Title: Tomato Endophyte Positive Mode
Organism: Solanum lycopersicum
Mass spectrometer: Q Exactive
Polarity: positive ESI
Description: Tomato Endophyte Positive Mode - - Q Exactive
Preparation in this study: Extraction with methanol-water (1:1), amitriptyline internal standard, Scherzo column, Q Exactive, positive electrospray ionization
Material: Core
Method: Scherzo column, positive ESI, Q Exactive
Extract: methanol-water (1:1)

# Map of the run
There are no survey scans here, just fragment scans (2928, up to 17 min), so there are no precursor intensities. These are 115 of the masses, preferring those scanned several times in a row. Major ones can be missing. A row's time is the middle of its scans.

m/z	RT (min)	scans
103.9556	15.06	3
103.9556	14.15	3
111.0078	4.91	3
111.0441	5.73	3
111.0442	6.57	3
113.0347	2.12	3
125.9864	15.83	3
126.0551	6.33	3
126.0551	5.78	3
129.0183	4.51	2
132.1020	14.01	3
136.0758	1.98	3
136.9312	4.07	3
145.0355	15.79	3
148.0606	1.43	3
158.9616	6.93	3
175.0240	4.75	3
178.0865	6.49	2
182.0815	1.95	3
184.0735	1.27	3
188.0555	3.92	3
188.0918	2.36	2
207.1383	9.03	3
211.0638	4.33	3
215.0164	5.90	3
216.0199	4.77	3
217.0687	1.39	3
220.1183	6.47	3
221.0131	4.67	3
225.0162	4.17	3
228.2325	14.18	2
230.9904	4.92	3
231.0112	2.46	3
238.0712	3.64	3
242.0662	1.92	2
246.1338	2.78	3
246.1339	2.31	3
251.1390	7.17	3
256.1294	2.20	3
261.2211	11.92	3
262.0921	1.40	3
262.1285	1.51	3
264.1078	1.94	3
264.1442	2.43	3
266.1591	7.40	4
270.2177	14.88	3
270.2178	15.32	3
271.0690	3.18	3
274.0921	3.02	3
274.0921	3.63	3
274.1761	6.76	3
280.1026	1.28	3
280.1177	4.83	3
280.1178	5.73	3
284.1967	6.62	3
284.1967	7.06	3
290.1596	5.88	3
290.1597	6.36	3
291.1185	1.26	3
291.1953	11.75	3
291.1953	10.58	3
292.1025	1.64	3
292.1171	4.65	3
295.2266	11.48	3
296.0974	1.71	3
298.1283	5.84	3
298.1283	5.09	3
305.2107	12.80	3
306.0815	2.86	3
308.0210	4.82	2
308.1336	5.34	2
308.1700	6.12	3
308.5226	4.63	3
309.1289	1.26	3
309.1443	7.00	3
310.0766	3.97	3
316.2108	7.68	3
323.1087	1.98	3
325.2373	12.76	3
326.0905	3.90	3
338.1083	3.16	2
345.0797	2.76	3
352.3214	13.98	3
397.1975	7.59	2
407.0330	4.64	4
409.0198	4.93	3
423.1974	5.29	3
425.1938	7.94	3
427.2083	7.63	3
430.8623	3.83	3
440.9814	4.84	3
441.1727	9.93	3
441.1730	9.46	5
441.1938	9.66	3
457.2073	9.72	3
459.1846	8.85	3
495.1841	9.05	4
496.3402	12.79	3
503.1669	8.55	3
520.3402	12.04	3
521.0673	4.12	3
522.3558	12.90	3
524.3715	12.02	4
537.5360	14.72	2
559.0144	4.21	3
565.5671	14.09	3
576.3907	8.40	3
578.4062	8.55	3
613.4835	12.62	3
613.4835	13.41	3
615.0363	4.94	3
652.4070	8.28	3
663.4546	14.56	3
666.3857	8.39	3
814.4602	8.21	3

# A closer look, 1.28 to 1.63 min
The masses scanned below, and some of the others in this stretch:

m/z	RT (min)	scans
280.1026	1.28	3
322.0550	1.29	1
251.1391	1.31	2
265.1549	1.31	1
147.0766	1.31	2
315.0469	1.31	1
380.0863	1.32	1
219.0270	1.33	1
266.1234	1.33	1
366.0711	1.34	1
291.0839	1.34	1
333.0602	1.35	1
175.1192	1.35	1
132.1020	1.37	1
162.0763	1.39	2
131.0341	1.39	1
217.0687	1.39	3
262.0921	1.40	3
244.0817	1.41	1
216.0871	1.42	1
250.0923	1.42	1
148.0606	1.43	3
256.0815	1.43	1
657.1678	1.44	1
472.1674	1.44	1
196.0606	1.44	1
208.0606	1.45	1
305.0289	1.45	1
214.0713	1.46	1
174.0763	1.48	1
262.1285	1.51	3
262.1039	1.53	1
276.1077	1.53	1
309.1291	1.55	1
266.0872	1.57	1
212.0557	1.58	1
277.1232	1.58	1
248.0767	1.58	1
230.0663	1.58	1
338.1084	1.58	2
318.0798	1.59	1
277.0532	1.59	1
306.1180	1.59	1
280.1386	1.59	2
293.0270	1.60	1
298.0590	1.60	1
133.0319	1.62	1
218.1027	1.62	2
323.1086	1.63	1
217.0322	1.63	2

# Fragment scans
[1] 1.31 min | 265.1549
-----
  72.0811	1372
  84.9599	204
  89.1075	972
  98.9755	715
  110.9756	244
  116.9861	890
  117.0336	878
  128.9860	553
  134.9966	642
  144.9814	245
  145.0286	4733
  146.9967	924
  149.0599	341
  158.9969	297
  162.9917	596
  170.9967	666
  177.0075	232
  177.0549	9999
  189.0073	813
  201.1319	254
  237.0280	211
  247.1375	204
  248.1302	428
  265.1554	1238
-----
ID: Likely Feruloylputrescine, COc1cc(C=CC(=O)NCCCCN)ccc1O (C14H20N2O3, [M+H]+). This scan alone may not settle the call. Confidence 0.88.
Possible structures for C14H20N2O3 [M+H]+ (probability): 88% Feruloylputrescine, COc1cc(C=CC(=O)NCCCCN)ccc1O | 12% something else
Peak assignments: m/z 265.1554 precursor | m/z 177.0549 C10H9O3+ feruloyl acylium | m/z 145.0286 C9H5O2+ | m/z 117.0336 C8H5O+ | m/z 89.1075 C4H13N2+ (*NCCCCN) | m/z 72.0811 C4H10N+ (*CCCCN)

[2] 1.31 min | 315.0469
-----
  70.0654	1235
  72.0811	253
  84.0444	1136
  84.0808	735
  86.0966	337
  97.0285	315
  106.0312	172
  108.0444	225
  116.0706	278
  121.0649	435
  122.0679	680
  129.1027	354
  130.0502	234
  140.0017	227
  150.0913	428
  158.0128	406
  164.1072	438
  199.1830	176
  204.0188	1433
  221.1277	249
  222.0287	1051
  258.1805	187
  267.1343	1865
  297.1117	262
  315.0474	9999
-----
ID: Fragments with one fitting formula: 130.0502 C5H8NO3+, 121.0649 C8H9O+, 116.0706 C5H10NO2+, 108.0444 C6H6NO+, 97.0285 C5H5O2+, 86.0966 C5H12N+, 84.0808 C5H10N+, 84.0444 C4H6NO+, 72.0811 C4H10N+, 70.0654 C4H8N+. No confident formula. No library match.

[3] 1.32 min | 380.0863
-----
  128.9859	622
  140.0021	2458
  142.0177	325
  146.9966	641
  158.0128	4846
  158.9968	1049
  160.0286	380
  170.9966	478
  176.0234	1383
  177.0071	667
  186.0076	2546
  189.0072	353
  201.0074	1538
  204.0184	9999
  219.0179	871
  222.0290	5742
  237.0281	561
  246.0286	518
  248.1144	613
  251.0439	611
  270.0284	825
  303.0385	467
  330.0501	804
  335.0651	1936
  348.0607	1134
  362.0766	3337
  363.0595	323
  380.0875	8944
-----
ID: Likely metal adduct ion. This scan alone may not settle the call. Confidence 0.60.

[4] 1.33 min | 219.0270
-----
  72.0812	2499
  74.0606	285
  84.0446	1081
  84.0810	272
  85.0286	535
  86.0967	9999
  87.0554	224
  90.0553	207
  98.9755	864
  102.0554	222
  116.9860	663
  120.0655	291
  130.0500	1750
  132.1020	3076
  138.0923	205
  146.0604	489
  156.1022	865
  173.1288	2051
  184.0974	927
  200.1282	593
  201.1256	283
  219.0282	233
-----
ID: Fragments with one fitting formula: 130.0500 C5H8NO3+, 85.0286 C4H5O2+, 84.0446 C4H6NO+. No confident formula. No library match.

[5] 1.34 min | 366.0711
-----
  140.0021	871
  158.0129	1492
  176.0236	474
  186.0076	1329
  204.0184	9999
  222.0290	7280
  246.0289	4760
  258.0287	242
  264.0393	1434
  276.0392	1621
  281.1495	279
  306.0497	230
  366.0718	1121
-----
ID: Likely metal adduct ion. Confidence 0.74.

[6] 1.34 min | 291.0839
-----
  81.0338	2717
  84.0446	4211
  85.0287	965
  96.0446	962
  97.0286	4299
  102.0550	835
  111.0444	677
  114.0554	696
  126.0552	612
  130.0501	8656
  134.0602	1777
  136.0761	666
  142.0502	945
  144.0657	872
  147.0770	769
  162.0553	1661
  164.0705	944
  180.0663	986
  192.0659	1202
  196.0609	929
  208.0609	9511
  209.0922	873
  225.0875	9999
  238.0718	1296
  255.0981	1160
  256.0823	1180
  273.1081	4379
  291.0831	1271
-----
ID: Fragments with one fitting formula: 147.0770 C5H11N2O3+, 144.0657 C6H10NO3+, 142.0502 C6H8NO3+, 136.0761 C8H10NO+, 130.0501 C5H8NO3+, 126.0552 C6H8NO2+, 114.0554 C5H8NO2+, 111.0444 C6H7O2+, 102.0550 C4H8NO2+, 97.0286 C5H5O2+, 96.0446 C5H6NO+, 85.0287 C4H5O2+, 84.0446 C4H6NO+, 81.0338 C5H5O+. No confident formula. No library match.

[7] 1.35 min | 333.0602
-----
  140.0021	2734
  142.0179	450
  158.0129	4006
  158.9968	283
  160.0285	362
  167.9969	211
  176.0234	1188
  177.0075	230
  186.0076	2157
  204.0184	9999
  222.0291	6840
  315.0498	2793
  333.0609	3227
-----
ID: Likely metal adduct ion. Confidence 0.72.

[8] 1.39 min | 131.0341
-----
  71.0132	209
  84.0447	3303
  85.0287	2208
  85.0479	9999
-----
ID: Ion C5H7O4+, likely [M+H]+ of C5H6O4; structure open. Much of the strong signal is not assigned to this ion.

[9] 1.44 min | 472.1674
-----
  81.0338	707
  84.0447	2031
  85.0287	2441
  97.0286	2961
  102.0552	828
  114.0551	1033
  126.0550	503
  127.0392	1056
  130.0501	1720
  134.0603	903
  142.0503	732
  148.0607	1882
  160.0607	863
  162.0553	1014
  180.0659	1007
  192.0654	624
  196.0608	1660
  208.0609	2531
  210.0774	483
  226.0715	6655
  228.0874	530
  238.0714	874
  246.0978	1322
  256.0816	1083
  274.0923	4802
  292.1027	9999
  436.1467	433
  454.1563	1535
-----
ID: Ion C17H30NO14+, likely [M+H]+ of C17H29NO14; structure open. Confidence 0.95.
Possible structures for C17H29NO14 [M+H]+ (probability): 6% O=C(O)CCC(NCC1(O)OCC(O)C(OC2OC(CO)C(O)C(O)C2O)C1O)C(=O)O | 4% O=C(O)CCC(NCC1(O)OC(CO)C(OC2OC(CO)C(O)C(O)C2O)C1O)C(=O)O (in silico) | 3% O=C(O)CCC(NCC(=O)C(O)C(OC1OC(CO)C(O)C(O)C1O)C(O)CO)C(=O)O (in silico) | 87% something else
Peak assignments: m/z 454.1563 C17H28NO13+ (H2O lost) | m/z 436.1467 C17H26NO12+ (2 H2O lost) | m/z 292.1027 C11H18NO8+ | m/z 274.0923 C11H16NO7+ | m/z 256.0816 C11H14NO6+ | m/z 246.0978 C10H16NO6+ | m/z 238.0714 C11H12NO5+ | m/z 228.0874 C10H14NO5+ | m/z 226.0715 C10H12NO5+ | m/z 208.0609 C10H10NO4+ | m/z 196.0608 C9H10NO4+ | m/z 192.0654 C10H10NO3+ | m/z 180.0659 C9H10NO3+ | m/z 162.0553 C9H8NO2+ | m/z 160.0607 C6H10NO4+ | m/z 148.0607 C5H10NO4+ | m/z 142.0503 C6H8NO3+ | m/z 134.0603 C8H8NO+ | m/z 130.0501 C5H8NO3+ | m/z 127.0392 C6H7O3+ | m/z 126.0550 C6H8NO2+ | m/z 114.0551 C5H8NO2+ | m/z 102.0552 C4H8NO2+ | m/z 97.0286 C5H5O2+ | m/z 85.0287 C4H5O2+ | m/z 84.0447 C4H6NO+ | m/z 81.0338 C5H5O+

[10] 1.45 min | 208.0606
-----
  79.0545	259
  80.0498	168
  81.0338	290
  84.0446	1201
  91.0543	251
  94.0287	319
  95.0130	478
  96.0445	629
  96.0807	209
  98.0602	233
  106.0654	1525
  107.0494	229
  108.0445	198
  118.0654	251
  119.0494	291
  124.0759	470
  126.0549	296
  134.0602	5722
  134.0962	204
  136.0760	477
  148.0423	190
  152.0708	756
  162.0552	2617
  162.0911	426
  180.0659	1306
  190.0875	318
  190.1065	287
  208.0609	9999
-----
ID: Ion formula C10H10NO4+; adduct and structure open. Confidence 1.00.
Peak assignments: m/z 208.0609 precursor | m/z 180.0659 C9H10NO3+ (CO lost) | m/z 162.0552 C9H8NO2+ (CH2O2 lost) | m/z 152.0708 C8H10NO2+ (C2O2 lost) | m/z 136.0760 C8H10NO+ (C2O3 lost) | m/z 134.0602 C8H8NO+ (C2H2O3 lost) | m/z 126.0549 C6H8NO2+ (C4H2O2 lost) | m/z 124.0759 C7H10NO+ (C3O3 lost) | m/z 119.0494 C8H7O+ (C2H3NO3 lost) | m/z 118.0654 C8H8N+ (C2H2O4 lost) | m/z 106.0654 C7H8N+ | m/z 96.0445 C5H6NO+ | m/z 95.0130 C5H3O2+ | m/z 94.0287 C5H4NO+ | m/z 91.0543 C7H7+ | m/z 84.0446 C4H6NO+ | m/z 81.0338 C5H5O+ | m/z 79.0545 C6H7+

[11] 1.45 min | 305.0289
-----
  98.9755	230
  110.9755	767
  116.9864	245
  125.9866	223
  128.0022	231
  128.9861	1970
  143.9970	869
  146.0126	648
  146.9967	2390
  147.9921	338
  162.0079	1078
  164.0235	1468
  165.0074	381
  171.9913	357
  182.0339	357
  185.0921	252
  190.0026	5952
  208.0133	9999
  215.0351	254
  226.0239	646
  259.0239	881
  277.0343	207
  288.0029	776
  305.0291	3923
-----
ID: Likely metal adduct ion. Confidence 0.67.

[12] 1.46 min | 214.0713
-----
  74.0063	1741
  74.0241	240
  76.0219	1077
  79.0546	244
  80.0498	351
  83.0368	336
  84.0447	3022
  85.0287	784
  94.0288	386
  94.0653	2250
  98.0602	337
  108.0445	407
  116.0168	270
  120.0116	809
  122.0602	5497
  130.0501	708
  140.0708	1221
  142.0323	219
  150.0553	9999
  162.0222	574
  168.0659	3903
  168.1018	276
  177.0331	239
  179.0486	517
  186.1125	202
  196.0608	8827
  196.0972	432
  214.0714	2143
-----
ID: Ion formula C9H12NO5+; adduct and structure open. Confidence 1.00. Likely class: Carboxylic acids and derivatives.
Peak assignments: m/z 214.0714 precursor | m/z 196.0608 C9H10NO4+ (H2O lost) | m/z 168.0659 C8H10NO3+ (CH2O2 lost) | m/z 150.0553 C8H8NO2+ (CH2O2 + H2O lost) | m/z 140.0708 C7H10NO2+ (C2H2O3 lost) | m/z 130.0501 C5H8NO3+ (C4H4O2 lost) | m/z 122.0602 C7H8NO+ (C2H4O4 lost) | m/z 108.0445 C6H6NO+ | m/z 94.0653 C6H8N+ | m/z 85.0287 C4H5O2+ | m/z 84.0447 C4H6NO+

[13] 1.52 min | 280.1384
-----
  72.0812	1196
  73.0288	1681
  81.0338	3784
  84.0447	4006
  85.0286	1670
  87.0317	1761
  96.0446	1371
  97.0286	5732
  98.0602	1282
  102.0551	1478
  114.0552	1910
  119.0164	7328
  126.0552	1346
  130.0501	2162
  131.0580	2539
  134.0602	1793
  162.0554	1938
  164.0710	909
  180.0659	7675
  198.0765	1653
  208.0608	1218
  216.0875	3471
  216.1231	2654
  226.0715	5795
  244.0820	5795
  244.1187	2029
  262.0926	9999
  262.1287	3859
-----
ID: Ion C11H22NO7+, likely [M+H]+ of C11H21NO7; structure open. Confidence 0.93.
Peak assignments: m/z 262.1287 C11H20NO6+ (H2O lost) | m/z 244.1187 C11H18NO5+ (2 H2O lost) | m/z 216.1231 C10H18NO4+ (CH2O2 + H2O lost) | m/z 216.0875 C9H14NO5+ | m/z 198.0765 C9H12NO4+ | m/z 180.0659 C9H10NO3+ | m/z 164.0710 C9H10NO2+ | m/z 162.0554 C9H8NO2+ | m/z 134.0602 C8H8NO+ | m/z 130.0501 C5H8NO3+ | m/z 126.0552 C6H8NO2+ | m/z 114.0552 C5H8NO2+ | m/z 102.0551 C4H8NO2+ | m/z 98.0602 C5H8NO+ | m/z 97.0286 C5H5O2+ | m/z 96.0446 C5H6NO+ | m/z 85.0286 C4H5O2+ | m/z 84.0447 C4H6NO+ | m/z 81.0338 C5H5O+ | m/z 73.0288 C3H5O2+ | m/z 72.0812 C4H10N+

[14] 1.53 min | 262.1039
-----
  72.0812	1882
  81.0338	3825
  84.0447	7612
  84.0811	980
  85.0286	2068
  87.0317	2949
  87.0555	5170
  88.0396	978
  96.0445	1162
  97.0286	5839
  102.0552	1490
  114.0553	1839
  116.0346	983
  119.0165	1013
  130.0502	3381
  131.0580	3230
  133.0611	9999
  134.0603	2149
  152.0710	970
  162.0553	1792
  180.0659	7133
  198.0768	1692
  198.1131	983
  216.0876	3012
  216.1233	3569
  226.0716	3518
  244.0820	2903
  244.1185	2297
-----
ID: Tentatively gamma-Glutamylasparagine, NC(=O)CC(NC(=O)CCC(N)C(=O)O)C(=O)O (C9H15N3O6, [M+H]+). Confidence 0.61.
Possible structures for C9H15N3O6 [M+H]+ (probability): 61% gamma-Glutamylasparagine, NC(=O)CC(NC(=O)CCC(N)C(=O)O)C(=O)O | 4% glu-asn, NC(=O)CC(NC(=O)C(N)CCC(=O)O)C(=O)O | 35% something else
Peak assignments: m/z 152.0710 C8H10NO2+ | m/z 134.0603 C8H8NO+ | m/z 133.0611 C4H9N2O3+ | m/z 130.0502 C5H8NO3+ | m/z 116.0346 C4H6NO3+ | m/z 114.0553 C5H8NO2+ | m/z 102.0552 C4H8NO2+ | m/z 97.0286 C5H5O2+ | m/z 96.0445 C5H6NO+ | m/z 88.0396 C3H6NO2+ | m/z 87.0555 C3H7N2O+ | m/z 85.0286 C4H5O2+ | m/z 84.0811 C5H10N+ | m/z 84.0447 C4H6NO+ | m/z 81.0338 C5H5O+ | m/z 72.0812 C4H10N+

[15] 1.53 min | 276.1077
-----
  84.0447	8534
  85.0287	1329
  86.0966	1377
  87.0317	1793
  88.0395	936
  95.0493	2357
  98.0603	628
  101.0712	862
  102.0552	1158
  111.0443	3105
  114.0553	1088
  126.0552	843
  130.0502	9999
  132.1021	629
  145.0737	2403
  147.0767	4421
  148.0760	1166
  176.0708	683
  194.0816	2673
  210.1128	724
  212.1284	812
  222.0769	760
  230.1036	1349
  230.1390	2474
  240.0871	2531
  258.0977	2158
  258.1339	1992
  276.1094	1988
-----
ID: Best ion formula, uncertain: C11H18NO7+. Another ion of the same compound would help confirm this. Confidence 0.79.
Peak assignments: m/z 276.1094 precursor | m/z 258.0977 C11H16NO6+ (H2O lost) | m/z 240.0871 C11H14NO5+ (2 H2O lost) | m/z 230.1036 C10H16NO5+ (CH2O2 lost) | m/z 222.0769 C11H12NO4+ (3 H2O lost) | m/z 194.0816 C10H12NO3+ | m/z 176.0708 C10H10NO2+ | m/z 148.0760 C9H10NO+ | m/z 132.1021 C6H14NO2+ | m/z 130.0502 C5H8NO3+ | m/z 126.0552 C6H8NO2+ | m/z 114.0553 C5H8NO2+ | m/z 111.0443 C6H7O2+ | m/z 102.0552 C4H8NO2+ | m/z 98.0603 C5H8NO+ | m/z 95.0493 C6H7O+ | m/z 88.0395 C3H6NO2+ | m/z 86.0966 C5H12N+ | m/z 85.0287 C4H5O2+ | m/z 84.0447 C4H6NO+

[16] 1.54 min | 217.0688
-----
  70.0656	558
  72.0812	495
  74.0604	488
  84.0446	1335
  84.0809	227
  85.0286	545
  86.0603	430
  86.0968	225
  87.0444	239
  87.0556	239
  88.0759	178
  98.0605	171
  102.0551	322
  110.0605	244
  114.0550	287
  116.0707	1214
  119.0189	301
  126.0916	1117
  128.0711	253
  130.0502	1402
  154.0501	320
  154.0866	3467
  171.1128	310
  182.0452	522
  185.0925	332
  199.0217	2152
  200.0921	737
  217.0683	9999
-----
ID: Fragments with one fitting formula: 114.0550 C5H8NO2+, 110.0605 C6H8NO+, 87.0556 C3H7N2O+, 87.0444 C4H7O2+, 86.0603 C4H8NO+, 84.0446 C4H6NO+, 74.0604 C3H8NO+, 70.0656 C4H8N+. No confident formula. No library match.

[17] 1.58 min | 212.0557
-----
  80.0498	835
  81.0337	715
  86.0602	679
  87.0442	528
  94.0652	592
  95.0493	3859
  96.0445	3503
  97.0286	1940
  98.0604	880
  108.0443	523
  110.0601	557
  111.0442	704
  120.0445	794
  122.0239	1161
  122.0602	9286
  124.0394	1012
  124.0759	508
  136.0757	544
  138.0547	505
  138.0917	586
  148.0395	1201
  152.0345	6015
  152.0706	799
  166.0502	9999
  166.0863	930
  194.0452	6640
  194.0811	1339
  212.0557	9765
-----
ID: Ion formula C9H10NO5+; adduct and structure open. Confidence 1.00.
Peak assignments: m/z 212.0557 precursor | m/z 194.0452 C9H8NO4+ (H2O lost) | m/z 166.0502 C8H8NO3+ (CH2O2 lost) | m/z 152.0345 C7H6NO3+ (C2H4O2 lost) | m/z 148.0395 C8H6NO2+ (CH2O2 + H2O lost) | m/z 138.0547 C7H8NO2+ (C2H2O3 lost) | m/z 124.0759 C7H10NO+ (C2O4 lost) | m/z 124.0394 C6H6NO2+ (C3H4O3 lost) | m/z 122.0602 C7H8NO+ (C2H2O4 lost) | m/z 122.0239 C6H4NO2+ (C3H6O3 lost) | m/z 120.0445 C7H6NO+ (C2H4O4 lost) | m/z 111.0442 C6H7O2+ | m/z 110.0601 C6H8NO+ | m/z 108.0443 C6H6NO+ | m/z 98.0604 C5H8NO+ | m/z 97.0286 C5H5O2+ | m/z 96.0445 C5H6NO+ | m/z 95.0493 C6H7O+ | m/z 94.0652 C6H8N+ | m/z 87.0442 C4H7O2+ | m/z 81.0337 C5H5O+ | m/z 80.0498 C5H6N+

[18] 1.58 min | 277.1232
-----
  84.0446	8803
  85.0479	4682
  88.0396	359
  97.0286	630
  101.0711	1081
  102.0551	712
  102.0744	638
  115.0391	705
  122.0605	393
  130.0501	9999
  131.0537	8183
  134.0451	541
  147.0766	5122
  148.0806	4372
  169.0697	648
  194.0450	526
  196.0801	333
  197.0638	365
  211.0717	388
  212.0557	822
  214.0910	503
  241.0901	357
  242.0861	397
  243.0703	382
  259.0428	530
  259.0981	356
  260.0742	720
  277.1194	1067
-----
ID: Tentatively gamma-Glutamylglutamine, NC(=O)CCC(NC(=O)CCC(N)C(=O)O)C(=O)O or a related isomer (C10H17N3O6, [M+H]+). The selected precursor is its M+1 isotope peak. Confidence 0.54.

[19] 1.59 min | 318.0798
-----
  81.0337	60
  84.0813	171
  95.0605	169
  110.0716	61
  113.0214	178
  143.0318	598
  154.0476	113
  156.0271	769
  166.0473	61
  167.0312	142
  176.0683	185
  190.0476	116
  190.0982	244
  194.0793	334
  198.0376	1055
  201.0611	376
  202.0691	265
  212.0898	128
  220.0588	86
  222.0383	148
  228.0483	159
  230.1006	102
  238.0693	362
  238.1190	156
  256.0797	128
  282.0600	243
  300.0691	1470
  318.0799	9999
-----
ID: Tentatively O=CC(NC(CC(=O)O)C(=O)O)C(O)C(O)C(O)CO (C10H17NO9, [M+Na]+). Confidence 0.54.
Possible structures for C10H17NO9 [M+Na]+ (probability): 54% O=CC(NC(CC(=O)O)C(=O)O)C(O)C(O)C(O)CO | 3% O=C(O)CC(N=CC(O)C(O)C(O)C(O)CO)C(=O)O (in silico) | 43% something else
Peak assignments: m/z 318.0799 precursor | m/z 300.0691 C10H15NNaO8+ (H2O lost) | m/z 256.0797 C9H15NNaO6+ (CH2O3 lost) | m/z 238.0693 C9H13NNaO5+ (CH4O4 lost) | m/z 230.1006 C8H17NNaO5+ (C2O4 lost) | m/z 228.0483 C7H11NNaO6+ (C3H6O3 lost) | m/z 212.0898 C8H15NNaO4+ | m/z 202.0691 C6H13NNaO5+ | m/z 201.0611 C5H13O8+ | m/z 198.0376 C6H9NNaO5+ | m/z 194.0793 C8H13NNaO3+ | m/z 176.0683 C8H11NNaO2+ | m/z 167.0312 C6H8NaO4+ | m/z 166.0473 C6H9NNaO3+ | m/z 156.0271 C4H7NNaO4+ | m/z 154.0476 C5H9NNaO3+ | m/z 143.0318 C4H8NaO4+ | m/z 113.0214 C3H6NaO3+ | m/z 84.0813 C5H10N+ | m/z 81.0337 C5H5O+

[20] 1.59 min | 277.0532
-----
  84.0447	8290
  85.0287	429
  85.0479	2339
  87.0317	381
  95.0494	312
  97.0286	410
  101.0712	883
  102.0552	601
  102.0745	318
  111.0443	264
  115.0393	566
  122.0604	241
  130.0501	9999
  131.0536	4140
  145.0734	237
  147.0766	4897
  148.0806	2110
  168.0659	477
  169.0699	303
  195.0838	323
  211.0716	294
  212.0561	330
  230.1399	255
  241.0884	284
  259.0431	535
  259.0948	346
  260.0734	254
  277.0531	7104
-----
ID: Ion formula C8H14NaO9+; adduct and structure open. This scan alone may not settle the call. Much of the strong signal is not assigned to this ion.

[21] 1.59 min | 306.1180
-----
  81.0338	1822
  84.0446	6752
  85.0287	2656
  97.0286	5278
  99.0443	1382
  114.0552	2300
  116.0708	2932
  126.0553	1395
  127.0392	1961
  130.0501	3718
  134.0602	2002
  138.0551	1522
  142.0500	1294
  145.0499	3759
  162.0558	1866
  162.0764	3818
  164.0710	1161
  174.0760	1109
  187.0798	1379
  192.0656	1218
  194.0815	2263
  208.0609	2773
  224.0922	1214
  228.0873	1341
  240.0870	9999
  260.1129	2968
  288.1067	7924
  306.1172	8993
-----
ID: Ion formula C12H20NO8+; adduct and structure open. Confidence 0.99.
Peak assignments: m/z 306.1172 precursor | m/z 260.1129 C11H18NO6+ (CH2O2 lost) | m/z 240.0870 C11H14NO5+ | m/z 228.0873 C10H14NO5+ (C2H6O3 lost) | m/z 224.0922 C11H14NO4+ | m/z 208.0609 C10H10NO4+ | m/z 194.0815 C10H12NO3+ | m/z 192.0656 C10H10NO3+ | m/z 174.0760 C7H12NO4+ | m/z 164.0710 C9H10NO2+ | m/z 162.0764 C6H12NO4+ | m/z 162.0558 C9H8NO2+ | m/z 145.0499 C6H9O4+ | m/z 142.0500 C6H8NO3+ | m/z 138.0551 C7H8NO2+ | m/z 134.0602 C8H8NO+ | m/z 130.0501 C5H8NO3+ | m/z 127.0392 C6H7O3+ | m/z 126.0553 C6H8NO2+ | m/z 116.0708 C5H10NO2+ | m/z 114.0552 C5H8NO2+ | m/z 99.0443 C5H7O2+ | m/z 97.0286 C5H5O2+ | m/z 85.0287 C4H5O2+ | m/z 84.0446 C4H6NO+ | m/z 81.0338 C5H5O+

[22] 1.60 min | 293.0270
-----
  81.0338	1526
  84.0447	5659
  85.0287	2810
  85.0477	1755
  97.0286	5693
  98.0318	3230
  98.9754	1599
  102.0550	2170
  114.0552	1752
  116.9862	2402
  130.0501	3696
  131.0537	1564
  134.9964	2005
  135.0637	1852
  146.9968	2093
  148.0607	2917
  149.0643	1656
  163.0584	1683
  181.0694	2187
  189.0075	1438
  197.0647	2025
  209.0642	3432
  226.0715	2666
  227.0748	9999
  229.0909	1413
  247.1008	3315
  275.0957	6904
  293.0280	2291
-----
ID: Fragments with one fitting formula: 130.0501 C5H8NO3+, 114.0552 C5H8NO2+, 102.0550 C4H8NO2+, 97.0286 C5H5O2+, 85.0287 C4H5O2+, 84.0447 C4H6NO+, 81.0338 C5H5O+. No confident formula. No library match.

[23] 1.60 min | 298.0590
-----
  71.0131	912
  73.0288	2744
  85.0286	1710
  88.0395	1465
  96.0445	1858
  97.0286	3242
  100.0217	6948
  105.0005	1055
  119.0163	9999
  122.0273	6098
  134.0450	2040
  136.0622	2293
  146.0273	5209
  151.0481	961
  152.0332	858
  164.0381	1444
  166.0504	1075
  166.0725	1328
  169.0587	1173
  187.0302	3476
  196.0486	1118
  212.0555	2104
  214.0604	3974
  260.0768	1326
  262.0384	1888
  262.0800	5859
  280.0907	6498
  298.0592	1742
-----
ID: Best ion formula, uncertain: C9H16NO8S+. Confidence 0.52.
Possible structures for C9H15NO8S [M+H]+ (probability): 8% O=C(O)C(CS)NC1OC(C(=O)O)C(O)C(O)C1O (in silico) | 3% O=C(O)C(CS)NC(=O)C1OC(O)C(O)C(O)C1O (in silico) | 89% something else
Peak assignments: m/z 298.0592 precursor | m/z 262.0384 C9H12NO6S+ (2 H2O lost) | m/z 212.0555 C9H10NO5+ | m/z 187.0302 C7H9NO3S+• | m/z 166.0504 C8H8NO3+ | m/z 164.0381 C5H10NO3S+ | m/z 146.0273 C5H8NO2S+ | m/z 134.0450 C4H8NO4+ | m/z 122.0273 C3H8NO2S+ | m/z 119.0163 C4H7O2S+ | m/z 105.0005 C3H5O2S+ | m/z 100.0217 C4H6NS+ | m/z 97.0286 C5H5O2+ | m/z 96.0445 C5H6NO+ | m/z 88.0395 C3H6NO2+ | m/z 85.0286 C4H5O2+ | m/z 73.0288 C3H5O2+ | m/z 71.0131 C3H3O2+

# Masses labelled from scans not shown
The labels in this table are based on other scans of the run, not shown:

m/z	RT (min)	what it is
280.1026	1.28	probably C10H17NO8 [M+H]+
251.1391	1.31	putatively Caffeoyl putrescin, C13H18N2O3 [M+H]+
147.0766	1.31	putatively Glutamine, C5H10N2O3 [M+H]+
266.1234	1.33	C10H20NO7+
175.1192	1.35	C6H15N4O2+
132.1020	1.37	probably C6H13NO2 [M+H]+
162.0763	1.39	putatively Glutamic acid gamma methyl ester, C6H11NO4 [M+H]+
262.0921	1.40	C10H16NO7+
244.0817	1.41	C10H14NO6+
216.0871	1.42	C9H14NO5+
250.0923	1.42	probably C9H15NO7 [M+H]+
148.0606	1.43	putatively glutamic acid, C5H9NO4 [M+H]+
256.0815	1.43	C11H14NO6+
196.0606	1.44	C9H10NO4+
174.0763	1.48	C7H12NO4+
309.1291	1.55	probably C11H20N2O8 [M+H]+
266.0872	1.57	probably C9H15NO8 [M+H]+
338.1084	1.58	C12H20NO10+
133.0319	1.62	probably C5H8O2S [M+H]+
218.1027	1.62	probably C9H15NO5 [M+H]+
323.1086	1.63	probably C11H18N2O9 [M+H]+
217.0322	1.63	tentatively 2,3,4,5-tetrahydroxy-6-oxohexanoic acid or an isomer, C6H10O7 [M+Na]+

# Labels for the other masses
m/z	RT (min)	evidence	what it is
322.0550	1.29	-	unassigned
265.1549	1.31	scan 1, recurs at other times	likely Feruloylputrescine, C14H20N2O3 [M+H]+ (perhaps background, or a peak's tail)
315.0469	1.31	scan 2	unassigned
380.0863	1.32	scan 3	probably a metal adduct ion
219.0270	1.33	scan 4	unassigned
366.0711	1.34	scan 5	probably a metal adduct ion
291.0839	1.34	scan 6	unassigned
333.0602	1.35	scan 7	probably a metal adduct ion
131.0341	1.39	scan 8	probably C5H6O4 [M+H]+ (the spectrum may be mixed)
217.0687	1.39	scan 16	unassigned
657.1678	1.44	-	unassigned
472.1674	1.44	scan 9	probably C17H29NO14 [M+H]+
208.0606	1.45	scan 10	C10H10NO4+
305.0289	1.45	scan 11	probably a metal adduct ion
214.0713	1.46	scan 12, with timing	probably [M+H-2H2O]+ of the molecule that gives 250.0923 (C9H15NO7)
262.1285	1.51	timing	probably [M+H-H2O]+ of the molecule that gives 280.1386 (C11H21NO7)
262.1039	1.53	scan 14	tentatively gamma-Glutamylasparagine, C9H15N3O6 [M+H]+
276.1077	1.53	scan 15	tentatively C11H18NO7+
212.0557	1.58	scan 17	C9H10NO5+
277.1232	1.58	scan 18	perhaps an isotope peak of C10H18N3O6+
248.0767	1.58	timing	probably [M+H-H2O]+ of the molecule that gives 266.0872 (C9H15NO8)
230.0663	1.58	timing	probably [M+H-2H2O]+ of the molecule that gives 266.0872 (C9H15NO8)
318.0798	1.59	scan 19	tentatively O=CC(NC(CC(=O)O)C(=O)O)C(O)C(O)C(O)CO, C10H17NO9 [M+Na]+
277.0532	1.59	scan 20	probably C8H14NaO9+ (the spectrum may be mixed)
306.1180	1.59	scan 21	C12H20NO8+
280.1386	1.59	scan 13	probably C11H21NO7 [M+H]+
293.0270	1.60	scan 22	unassigned
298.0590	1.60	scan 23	tentatively C9H16NO8S+

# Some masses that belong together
- At 1.42 min, 2 masses probably come from one molecule, C9H15NO7: 250.0923 [M+H]+ and 214.0713 [M+H-2H2O]+.
- At 1.57 min, 3 masses probably come from one molecule, C9H15NO8: 266.0872 [M+H]+, 248.0767 [M+H-H2O]+ and 230.0663 [M+H-2H2O]+.
- At 1.59 min, 2 masses probably come from one molecule, C11H21NO7: 280.1386 [M+H]+ and 262.1285 [M+H-H2O]+.